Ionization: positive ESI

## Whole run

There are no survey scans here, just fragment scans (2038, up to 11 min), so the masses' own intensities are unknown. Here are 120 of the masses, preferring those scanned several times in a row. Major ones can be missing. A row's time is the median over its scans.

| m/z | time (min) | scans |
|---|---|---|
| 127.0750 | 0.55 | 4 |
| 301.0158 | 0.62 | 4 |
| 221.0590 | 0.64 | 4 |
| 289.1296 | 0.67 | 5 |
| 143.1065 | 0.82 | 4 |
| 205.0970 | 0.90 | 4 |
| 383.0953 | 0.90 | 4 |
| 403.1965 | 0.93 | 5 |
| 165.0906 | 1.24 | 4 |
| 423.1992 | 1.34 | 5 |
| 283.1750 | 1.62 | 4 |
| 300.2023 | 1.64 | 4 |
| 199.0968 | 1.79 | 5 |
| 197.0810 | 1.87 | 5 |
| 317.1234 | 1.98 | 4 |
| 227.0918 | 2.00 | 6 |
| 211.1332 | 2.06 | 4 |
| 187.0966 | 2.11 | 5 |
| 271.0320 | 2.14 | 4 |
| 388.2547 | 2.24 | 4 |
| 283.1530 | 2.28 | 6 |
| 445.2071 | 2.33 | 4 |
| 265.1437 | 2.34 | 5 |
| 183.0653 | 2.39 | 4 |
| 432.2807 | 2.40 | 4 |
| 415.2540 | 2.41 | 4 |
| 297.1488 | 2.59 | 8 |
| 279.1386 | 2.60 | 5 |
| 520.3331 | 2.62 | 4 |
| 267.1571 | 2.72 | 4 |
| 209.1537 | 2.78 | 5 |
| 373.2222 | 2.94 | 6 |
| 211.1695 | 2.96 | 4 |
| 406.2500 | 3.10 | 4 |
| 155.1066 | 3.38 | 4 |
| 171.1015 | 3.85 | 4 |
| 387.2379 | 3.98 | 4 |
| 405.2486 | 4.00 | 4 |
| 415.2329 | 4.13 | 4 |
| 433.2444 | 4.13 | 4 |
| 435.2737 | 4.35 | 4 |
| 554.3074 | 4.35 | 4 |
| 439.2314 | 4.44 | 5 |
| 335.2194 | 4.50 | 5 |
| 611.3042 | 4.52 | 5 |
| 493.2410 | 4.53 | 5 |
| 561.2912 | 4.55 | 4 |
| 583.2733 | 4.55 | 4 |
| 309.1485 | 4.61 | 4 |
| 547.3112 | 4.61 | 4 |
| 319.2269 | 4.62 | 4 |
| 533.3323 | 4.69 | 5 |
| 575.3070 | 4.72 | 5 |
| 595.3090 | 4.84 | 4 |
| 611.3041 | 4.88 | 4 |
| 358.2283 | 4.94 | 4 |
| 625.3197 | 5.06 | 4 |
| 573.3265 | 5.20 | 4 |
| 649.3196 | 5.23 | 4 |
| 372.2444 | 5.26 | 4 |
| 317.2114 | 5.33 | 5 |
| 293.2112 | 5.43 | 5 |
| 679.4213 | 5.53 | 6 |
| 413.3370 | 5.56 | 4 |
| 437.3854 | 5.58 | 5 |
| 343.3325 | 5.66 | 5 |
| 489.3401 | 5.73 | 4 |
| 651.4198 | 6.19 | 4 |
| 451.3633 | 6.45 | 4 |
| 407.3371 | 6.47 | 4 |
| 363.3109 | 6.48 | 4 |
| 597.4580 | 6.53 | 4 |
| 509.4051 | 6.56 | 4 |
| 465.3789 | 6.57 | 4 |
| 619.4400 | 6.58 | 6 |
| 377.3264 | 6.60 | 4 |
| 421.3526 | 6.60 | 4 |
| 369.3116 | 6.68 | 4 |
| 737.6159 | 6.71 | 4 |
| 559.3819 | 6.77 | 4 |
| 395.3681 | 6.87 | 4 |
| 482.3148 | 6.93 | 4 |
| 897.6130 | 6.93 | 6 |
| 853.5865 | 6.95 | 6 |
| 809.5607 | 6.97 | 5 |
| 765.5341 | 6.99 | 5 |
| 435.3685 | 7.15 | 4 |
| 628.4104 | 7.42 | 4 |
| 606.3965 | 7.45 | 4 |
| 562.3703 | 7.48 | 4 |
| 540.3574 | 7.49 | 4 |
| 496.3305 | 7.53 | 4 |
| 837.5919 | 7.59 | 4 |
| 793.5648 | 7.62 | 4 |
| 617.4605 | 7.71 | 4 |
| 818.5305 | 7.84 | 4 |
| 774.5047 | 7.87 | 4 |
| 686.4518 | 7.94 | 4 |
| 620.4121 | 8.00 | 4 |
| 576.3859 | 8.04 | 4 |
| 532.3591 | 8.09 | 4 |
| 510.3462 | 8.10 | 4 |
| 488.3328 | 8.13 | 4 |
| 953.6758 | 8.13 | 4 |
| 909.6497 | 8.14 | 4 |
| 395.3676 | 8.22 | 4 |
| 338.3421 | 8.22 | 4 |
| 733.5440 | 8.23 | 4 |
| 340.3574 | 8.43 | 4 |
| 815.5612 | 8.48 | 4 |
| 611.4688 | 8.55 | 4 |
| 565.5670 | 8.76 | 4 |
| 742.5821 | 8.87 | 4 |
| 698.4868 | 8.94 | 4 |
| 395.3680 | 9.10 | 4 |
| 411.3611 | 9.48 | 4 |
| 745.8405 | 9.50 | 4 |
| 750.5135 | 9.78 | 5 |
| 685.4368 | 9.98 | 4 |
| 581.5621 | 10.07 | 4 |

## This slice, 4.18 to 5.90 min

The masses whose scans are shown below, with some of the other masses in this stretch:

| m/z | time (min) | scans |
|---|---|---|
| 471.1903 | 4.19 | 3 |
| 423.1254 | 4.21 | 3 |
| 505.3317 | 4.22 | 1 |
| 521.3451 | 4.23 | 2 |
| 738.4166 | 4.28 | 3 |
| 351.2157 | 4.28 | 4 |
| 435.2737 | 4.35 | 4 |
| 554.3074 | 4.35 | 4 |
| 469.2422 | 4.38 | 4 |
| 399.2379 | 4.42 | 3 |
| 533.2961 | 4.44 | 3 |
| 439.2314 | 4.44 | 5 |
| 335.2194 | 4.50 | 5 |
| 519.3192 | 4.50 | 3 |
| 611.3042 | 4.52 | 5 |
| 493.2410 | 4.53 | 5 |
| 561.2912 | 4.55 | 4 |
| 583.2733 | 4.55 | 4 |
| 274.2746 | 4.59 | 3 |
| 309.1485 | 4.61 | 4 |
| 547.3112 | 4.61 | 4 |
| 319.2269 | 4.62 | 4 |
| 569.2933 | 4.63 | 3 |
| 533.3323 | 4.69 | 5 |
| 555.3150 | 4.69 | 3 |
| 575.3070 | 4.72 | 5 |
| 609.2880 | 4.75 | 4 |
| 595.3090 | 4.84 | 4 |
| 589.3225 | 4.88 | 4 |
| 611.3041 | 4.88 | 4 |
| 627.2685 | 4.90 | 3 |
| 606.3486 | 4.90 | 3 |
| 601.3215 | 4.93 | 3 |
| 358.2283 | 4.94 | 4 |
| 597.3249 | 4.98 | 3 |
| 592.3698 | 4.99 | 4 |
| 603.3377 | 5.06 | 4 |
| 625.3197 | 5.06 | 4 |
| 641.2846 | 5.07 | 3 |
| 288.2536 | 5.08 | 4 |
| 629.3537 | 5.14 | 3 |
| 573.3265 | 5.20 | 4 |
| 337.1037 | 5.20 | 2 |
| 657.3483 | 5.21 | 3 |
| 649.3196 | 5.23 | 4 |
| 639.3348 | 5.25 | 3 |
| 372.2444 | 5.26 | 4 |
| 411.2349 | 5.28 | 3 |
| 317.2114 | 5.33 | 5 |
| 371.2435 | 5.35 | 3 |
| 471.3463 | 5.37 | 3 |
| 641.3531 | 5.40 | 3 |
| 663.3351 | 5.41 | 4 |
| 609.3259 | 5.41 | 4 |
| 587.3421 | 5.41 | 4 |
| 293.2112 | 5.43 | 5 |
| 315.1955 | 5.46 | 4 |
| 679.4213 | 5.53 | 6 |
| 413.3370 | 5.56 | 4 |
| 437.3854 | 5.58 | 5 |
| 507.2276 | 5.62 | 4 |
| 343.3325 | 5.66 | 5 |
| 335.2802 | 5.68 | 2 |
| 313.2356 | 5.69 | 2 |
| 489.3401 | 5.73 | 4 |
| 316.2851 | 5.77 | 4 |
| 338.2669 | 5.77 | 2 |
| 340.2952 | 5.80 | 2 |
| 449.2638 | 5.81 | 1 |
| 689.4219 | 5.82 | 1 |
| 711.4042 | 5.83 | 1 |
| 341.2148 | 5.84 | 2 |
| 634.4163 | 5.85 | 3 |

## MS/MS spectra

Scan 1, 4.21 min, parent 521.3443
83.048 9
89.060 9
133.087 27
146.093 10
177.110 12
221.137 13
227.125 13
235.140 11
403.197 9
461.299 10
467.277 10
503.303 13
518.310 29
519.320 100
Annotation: Tentative composition C30H49O7+. A better scan would help confirm this. Much of the strong signal is not assigned to this ion.

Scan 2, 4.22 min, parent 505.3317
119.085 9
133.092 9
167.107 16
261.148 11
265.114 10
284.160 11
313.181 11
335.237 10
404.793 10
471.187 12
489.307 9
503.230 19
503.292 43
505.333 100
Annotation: Tentative composition C24H50NaO9+. Another ion of the same compound would help confirm this.

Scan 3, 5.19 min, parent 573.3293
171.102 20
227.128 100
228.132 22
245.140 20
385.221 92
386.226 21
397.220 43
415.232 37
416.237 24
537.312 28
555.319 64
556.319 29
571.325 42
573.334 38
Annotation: Tentative composition C30H45N4O7+. A better scan would help confirm this.
Peaks: 171.102 C9H15O3+; 245.140 C13H17N4O+; 385.221 C20H33O7+; 415.232 C19H33N3O7+•; 555.319 C30H43N4O6+ (loss of H2O); 573.334 precursor

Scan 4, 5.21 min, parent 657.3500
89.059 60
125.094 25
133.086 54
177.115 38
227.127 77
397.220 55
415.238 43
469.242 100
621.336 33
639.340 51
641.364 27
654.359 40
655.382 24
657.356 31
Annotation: Formula candidates: C34H49N4O9+ 0.15. Mass differences fit H2O to 639.340. Fragments with one fitting formula: 133.086 C6H13O3+, 89.059 C4H9O2+.

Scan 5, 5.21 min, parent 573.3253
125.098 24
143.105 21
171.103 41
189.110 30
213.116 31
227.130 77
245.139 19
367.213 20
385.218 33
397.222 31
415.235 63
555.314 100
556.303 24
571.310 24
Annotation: Tentative composition C30H45N4O7+. A better scan would help confirm this.

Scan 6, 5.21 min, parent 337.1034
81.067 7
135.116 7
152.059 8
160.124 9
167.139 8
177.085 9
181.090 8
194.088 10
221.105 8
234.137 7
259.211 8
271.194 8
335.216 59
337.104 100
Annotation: Tentative composition C18H18NaO5+. A better scan would help confirm this.

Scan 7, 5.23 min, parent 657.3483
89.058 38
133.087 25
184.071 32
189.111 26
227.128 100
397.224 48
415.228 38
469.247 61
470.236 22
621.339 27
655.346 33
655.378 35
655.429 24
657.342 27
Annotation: Formula candidates: C34H49N4O9+ 0.12.

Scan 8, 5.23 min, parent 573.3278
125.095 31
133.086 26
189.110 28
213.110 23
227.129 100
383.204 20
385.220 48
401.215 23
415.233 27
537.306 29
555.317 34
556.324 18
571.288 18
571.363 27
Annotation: Tentative composition C30H45N4O7+.
Peaks: 125.095 C8H13O+; 213.110 C9H15N3O3+•; 227.129 C13H15N4+; 383.204 C18H29N3O6+•; 385.220 C18H31N3O6+•; 401.215 C18H31N3O7+•; 415.233 C22H31N4O4+; 537.306 C30H41N4O5+ (loss of 2 H2O); 555.317 C30H43N4O6+ (loss of H2O); 556.324 C30H44N4O6+•

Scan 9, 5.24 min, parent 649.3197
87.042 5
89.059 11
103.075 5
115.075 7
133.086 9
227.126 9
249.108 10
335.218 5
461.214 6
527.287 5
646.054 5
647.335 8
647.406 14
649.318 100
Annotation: Tentative composition C32H50NaO12+.

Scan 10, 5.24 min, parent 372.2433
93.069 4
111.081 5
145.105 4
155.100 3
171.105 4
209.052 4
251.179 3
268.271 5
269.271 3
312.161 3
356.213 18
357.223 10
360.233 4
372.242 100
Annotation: Tentative composition C25H30N3+.

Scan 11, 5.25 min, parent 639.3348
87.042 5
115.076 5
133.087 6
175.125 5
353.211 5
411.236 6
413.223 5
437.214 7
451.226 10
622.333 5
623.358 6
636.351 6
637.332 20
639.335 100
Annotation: Tentative composition C31H52NaO12+. A better scan would help confirm this.

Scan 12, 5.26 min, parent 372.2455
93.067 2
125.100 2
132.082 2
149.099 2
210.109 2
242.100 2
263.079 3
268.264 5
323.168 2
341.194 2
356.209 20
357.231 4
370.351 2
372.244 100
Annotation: Tentative composition C25H30N3+. A better scan would help confirm this.

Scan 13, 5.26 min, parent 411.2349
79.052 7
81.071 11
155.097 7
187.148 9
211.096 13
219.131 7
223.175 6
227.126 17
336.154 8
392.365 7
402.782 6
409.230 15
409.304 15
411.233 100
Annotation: Tentative composition C20H36NaO7+. Another ion of the same compound would help confirm this.

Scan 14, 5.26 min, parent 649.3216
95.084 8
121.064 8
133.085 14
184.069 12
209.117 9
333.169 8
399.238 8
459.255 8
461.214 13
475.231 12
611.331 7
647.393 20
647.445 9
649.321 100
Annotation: Not annotated.

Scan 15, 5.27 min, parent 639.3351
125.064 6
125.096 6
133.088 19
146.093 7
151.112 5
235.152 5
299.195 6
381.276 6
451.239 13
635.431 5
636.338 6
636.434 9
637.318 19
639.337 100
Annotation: Tentative composition C31H52NaO12+. A better scan would help confirm this.

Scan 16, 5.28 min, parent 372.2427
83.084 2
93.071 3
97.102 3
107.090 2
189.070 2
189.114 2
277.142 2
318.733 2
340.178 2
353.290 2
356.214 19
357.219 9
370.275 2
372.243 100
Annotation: Composition C25H30N3+; not identified further. Likely class: Benzene and substituted derivatives.
Peaks: 97.102 C7H13+; 189.070 C15H9+; 356.214 C24H26N3+ (loss of CH4); 372.243 precursor

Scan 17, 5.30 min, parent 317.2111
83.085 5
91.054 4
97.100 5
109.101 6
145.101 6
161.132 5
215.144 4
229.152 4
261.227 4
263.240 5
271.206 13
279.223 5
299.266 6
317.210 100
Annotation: Composition C20H29O3+; not identified further.

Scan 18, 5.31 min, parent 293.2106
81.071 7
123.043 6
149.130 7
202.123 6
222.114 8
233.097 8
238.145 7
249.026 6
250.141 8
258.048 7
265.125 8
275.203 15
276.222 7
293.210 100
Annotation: Tentative composition C18H29O3+.

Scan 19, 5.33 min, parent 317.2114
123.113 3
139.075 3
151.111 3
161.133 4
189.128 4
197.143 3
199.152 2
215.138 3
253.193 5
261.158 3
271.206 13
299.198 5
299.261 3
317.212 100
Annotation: C20H29O3+; most likely C20H28O3 as [M+H]+. No structure assigned.

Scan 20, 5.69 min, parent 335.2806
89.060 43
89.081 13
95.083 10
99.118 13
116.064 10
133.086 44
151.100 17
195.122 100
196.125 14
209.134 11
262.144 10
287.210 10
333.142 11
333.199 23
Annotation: Tentative composition C18H39O5+. A better scan would help confirm this.

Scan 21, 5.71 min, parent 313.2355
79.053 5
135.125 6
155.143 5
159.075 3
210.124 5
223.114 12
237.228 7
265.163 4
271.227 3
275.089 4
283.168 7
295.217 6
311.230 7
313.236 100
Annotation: Composition C16H34NaO4+; not identified further. Another ion of the same compound would help confirm this.

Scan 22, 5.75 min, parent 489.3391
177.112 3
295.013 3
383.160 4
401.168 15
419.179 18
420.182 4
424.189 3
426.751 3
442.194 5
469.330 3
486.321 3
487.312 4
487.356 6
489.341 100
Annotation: Composition C24H50NaO8+; not identified further. Another ion of the same compound would help confirm this.

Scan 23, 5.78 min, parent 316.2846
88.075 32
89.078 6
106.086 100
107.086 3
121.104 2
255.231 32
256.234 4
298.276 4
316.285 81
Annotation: [M+H]+ of C18H37NO3; probably N,N-bis(2-hydroxyethyl)tetradecanamide, CCCCCCCCCCCCCC(=O)N(CCO)CCO or a near isomer.
Peaks: 88.075 C4H10NO+; 106.086 C4H12NO2+; 255.231 C16H31O2+ (loss of C2H7NO); 316.285 precursor

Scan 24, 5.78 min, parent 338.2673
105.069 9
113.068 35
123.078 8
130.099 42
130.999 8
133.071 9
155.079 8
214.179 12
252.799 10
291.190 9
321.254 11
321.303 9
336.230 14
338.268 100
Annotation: Elutes with scan 23, and the two masses fit one molecule, C18H37NO3, as [M+H]+ there and [M+Na]+ here. From this scan alone: Tentative composition C20H36NO3+. A better scan would help confirm this.

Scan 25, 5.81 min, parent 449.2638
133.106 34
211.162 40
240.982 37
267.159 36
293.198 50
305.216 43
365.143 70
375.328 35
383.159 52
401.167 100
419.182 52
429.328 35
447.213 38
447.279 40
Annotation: No annotation.

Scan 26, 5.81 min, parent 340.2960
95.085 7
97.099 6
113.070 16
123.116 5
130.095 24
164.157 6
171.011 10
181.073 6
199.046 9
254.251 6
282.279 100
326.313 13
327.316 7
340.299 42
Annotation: Tentative composition C19H38N3O2+. A better scan would help confirm this.
Peaks: 95.085 C7H11+; 113.070 C5H9N2O+; 282.279 C18H36NO+ (loss of CH2N2O); 340.299 precursor

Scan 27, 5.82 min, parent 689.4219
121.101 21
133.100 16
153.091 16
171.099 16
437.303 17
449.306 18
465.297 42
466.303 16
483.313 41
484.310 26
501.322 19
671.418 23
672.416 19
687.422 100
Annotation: Tentative composition C39H61O10+. A better scan would help confirm this.

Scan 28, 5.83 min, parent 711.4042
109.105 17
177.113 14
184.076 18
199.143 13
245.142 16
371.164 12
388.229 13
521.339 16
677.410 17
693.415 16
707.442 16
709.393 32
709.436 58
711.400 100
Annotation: Not annotated.

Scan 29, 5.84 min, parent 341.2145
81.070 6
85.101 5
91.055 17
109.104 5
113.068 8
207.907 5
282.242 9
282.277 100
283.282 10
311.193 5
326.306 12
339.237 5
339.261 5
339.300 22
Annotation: Fragments with one fitting formula: 85.101 C6H13+, 81.070 C6H9+.

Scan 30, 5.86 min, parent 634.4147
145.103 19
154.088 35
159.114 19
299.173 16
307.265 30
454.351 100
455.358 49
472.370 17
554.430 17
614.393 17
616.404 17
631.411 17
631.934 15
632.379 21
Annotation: Mass differences fit H2O to 616.404, C6H12O6 to 454.351.

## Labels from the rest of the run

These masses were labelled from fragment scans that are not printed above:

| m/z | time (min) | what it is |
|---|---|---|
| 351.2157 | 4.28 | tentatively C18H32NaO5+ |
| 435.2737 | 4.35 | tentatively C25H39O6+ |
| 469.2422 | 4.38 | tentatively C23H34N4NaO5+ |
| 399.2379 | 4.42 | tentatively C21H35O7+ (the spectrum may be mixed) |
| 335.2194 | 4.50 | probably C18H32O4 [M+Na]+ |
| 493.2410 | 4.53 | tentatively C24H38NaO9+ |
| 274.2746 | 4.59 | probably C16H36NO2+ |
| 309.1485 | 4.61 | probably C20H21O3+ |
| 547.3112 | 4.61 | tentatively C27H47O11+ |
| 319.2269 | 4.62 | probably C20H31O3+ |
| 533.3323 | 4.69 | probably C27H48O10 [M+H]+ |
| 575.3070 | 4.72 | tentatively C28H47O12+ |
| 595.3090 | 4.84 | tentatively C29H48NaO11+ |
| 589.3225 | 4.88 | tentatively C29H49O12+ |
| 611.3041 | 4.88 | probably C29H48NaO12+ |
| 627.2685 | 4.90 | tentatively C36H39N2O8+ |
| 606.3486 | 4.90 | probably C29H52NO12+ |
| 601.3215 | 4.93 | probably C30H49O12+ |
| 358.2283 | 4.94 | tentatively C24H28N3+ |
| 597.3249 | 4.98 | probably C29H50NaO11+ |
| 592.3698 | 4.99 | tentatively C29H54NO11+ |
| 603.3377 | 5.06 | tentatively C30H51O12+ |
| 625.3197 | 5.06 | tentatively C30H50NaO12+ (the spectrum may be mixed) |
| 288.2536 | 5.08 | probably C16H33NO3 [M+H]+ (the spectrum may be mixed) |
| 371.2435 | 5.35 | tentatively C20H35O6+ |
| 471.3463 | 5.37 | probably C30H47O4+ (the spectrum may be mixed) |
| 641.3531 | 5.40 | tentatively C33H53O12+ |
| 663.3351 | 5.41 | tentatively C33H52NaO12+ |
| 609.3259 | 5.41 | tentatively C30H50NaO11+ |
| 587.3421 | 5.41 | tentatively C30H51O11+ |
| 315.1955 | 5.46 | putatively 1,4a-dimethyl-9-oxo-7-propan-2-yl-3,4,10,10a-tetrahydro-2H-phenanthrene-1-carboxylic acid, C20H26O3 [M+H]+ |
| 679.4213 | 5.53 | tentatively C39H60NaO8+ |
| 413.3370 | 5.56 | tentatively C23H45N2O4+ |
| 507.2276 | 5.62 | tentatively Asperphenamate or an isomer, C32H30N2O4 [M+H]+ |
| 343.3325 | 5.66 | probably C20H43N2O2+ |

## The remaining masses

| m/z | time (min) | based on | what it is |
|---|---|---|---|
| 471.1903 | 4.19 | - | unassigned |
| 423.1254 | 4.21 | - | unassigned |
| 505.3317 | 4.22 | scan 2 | tentatively C24H50NaO9+ |
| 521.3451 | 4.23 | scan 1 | tentatively C30H49O7+ (the spectrum may be mixed) |
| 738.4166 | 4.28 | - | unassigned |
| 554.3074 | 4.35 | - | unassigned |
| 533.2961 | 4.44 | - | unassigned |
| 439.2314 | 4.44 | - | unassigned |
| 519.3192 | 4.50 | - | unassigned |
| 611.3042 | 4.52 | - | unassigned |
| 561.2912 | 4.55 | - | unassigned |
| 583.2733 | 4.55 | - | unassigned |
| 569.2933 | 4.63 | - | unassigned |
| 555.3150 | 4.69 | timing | probably [M+Na]+ of the molecule that gives 533.3323 (C27H48O10) |
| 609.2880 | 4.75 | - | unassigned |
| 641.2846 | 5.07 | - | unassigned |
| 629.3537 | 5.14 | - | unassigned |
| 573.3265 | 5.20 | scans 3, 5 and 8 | tentatively C30H45N4O7+ |
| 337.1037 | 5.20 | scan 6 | tentatively C18H18NaO5+ |
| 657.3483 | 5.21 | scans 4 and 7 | unassigned |
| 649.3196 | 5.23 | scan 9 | tentatively C32H50NaO12+ |
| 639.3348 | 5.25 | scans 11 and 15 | tentatively C31H52NaO12+ |
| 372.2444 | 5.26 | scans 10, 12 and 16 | tentatively C25H30N3+ |
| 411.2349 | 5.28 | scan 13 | tentatively C20H36NaO7+ |
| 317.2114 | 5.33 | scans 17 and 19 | probably C20H28O3 [M+H]+ |
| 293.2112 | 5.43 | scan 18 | tentatively C18H29O3+ |
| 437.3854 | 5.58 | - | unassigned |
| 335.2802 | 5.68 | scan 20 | tentatively C18H39O5+ |
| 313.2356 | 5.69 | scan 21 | probably C16H34NaO4+ |
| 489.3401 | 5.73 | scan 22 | probably C24H50NaO8+ |
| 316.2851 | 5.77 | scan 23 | likely N,N-bis(2-hydroxyethyl)tetradecanamide or an isomer, C18H37NO3 [M+H]+, usually a lab contaminant |
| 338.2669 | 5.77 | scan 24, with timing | tentatively C20H36NO3+, though it may just be [M+Na]+ of the molecule that gives 316.2851 (likely N,N-bis(2-hydroxyethyl)tetradecanamide or an isomer), usually a lab contaminant |
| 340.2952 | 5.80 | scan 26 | tentatively C19H38N3O2+ |
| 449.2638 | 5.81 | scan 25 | unassigned |
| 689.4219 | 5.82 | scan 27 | tentatively C39H61O10+ |
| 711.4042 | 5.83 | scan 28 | unassigned |
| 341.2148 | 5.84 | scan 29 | unassigned |
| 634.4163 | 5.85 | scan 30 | unassigned |

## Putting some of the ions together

- At 4.69 min, 2 masses probably come from one molecule, C27H48O10: 533.3323 [M+H]+ and 555.3150 [M+Na]+.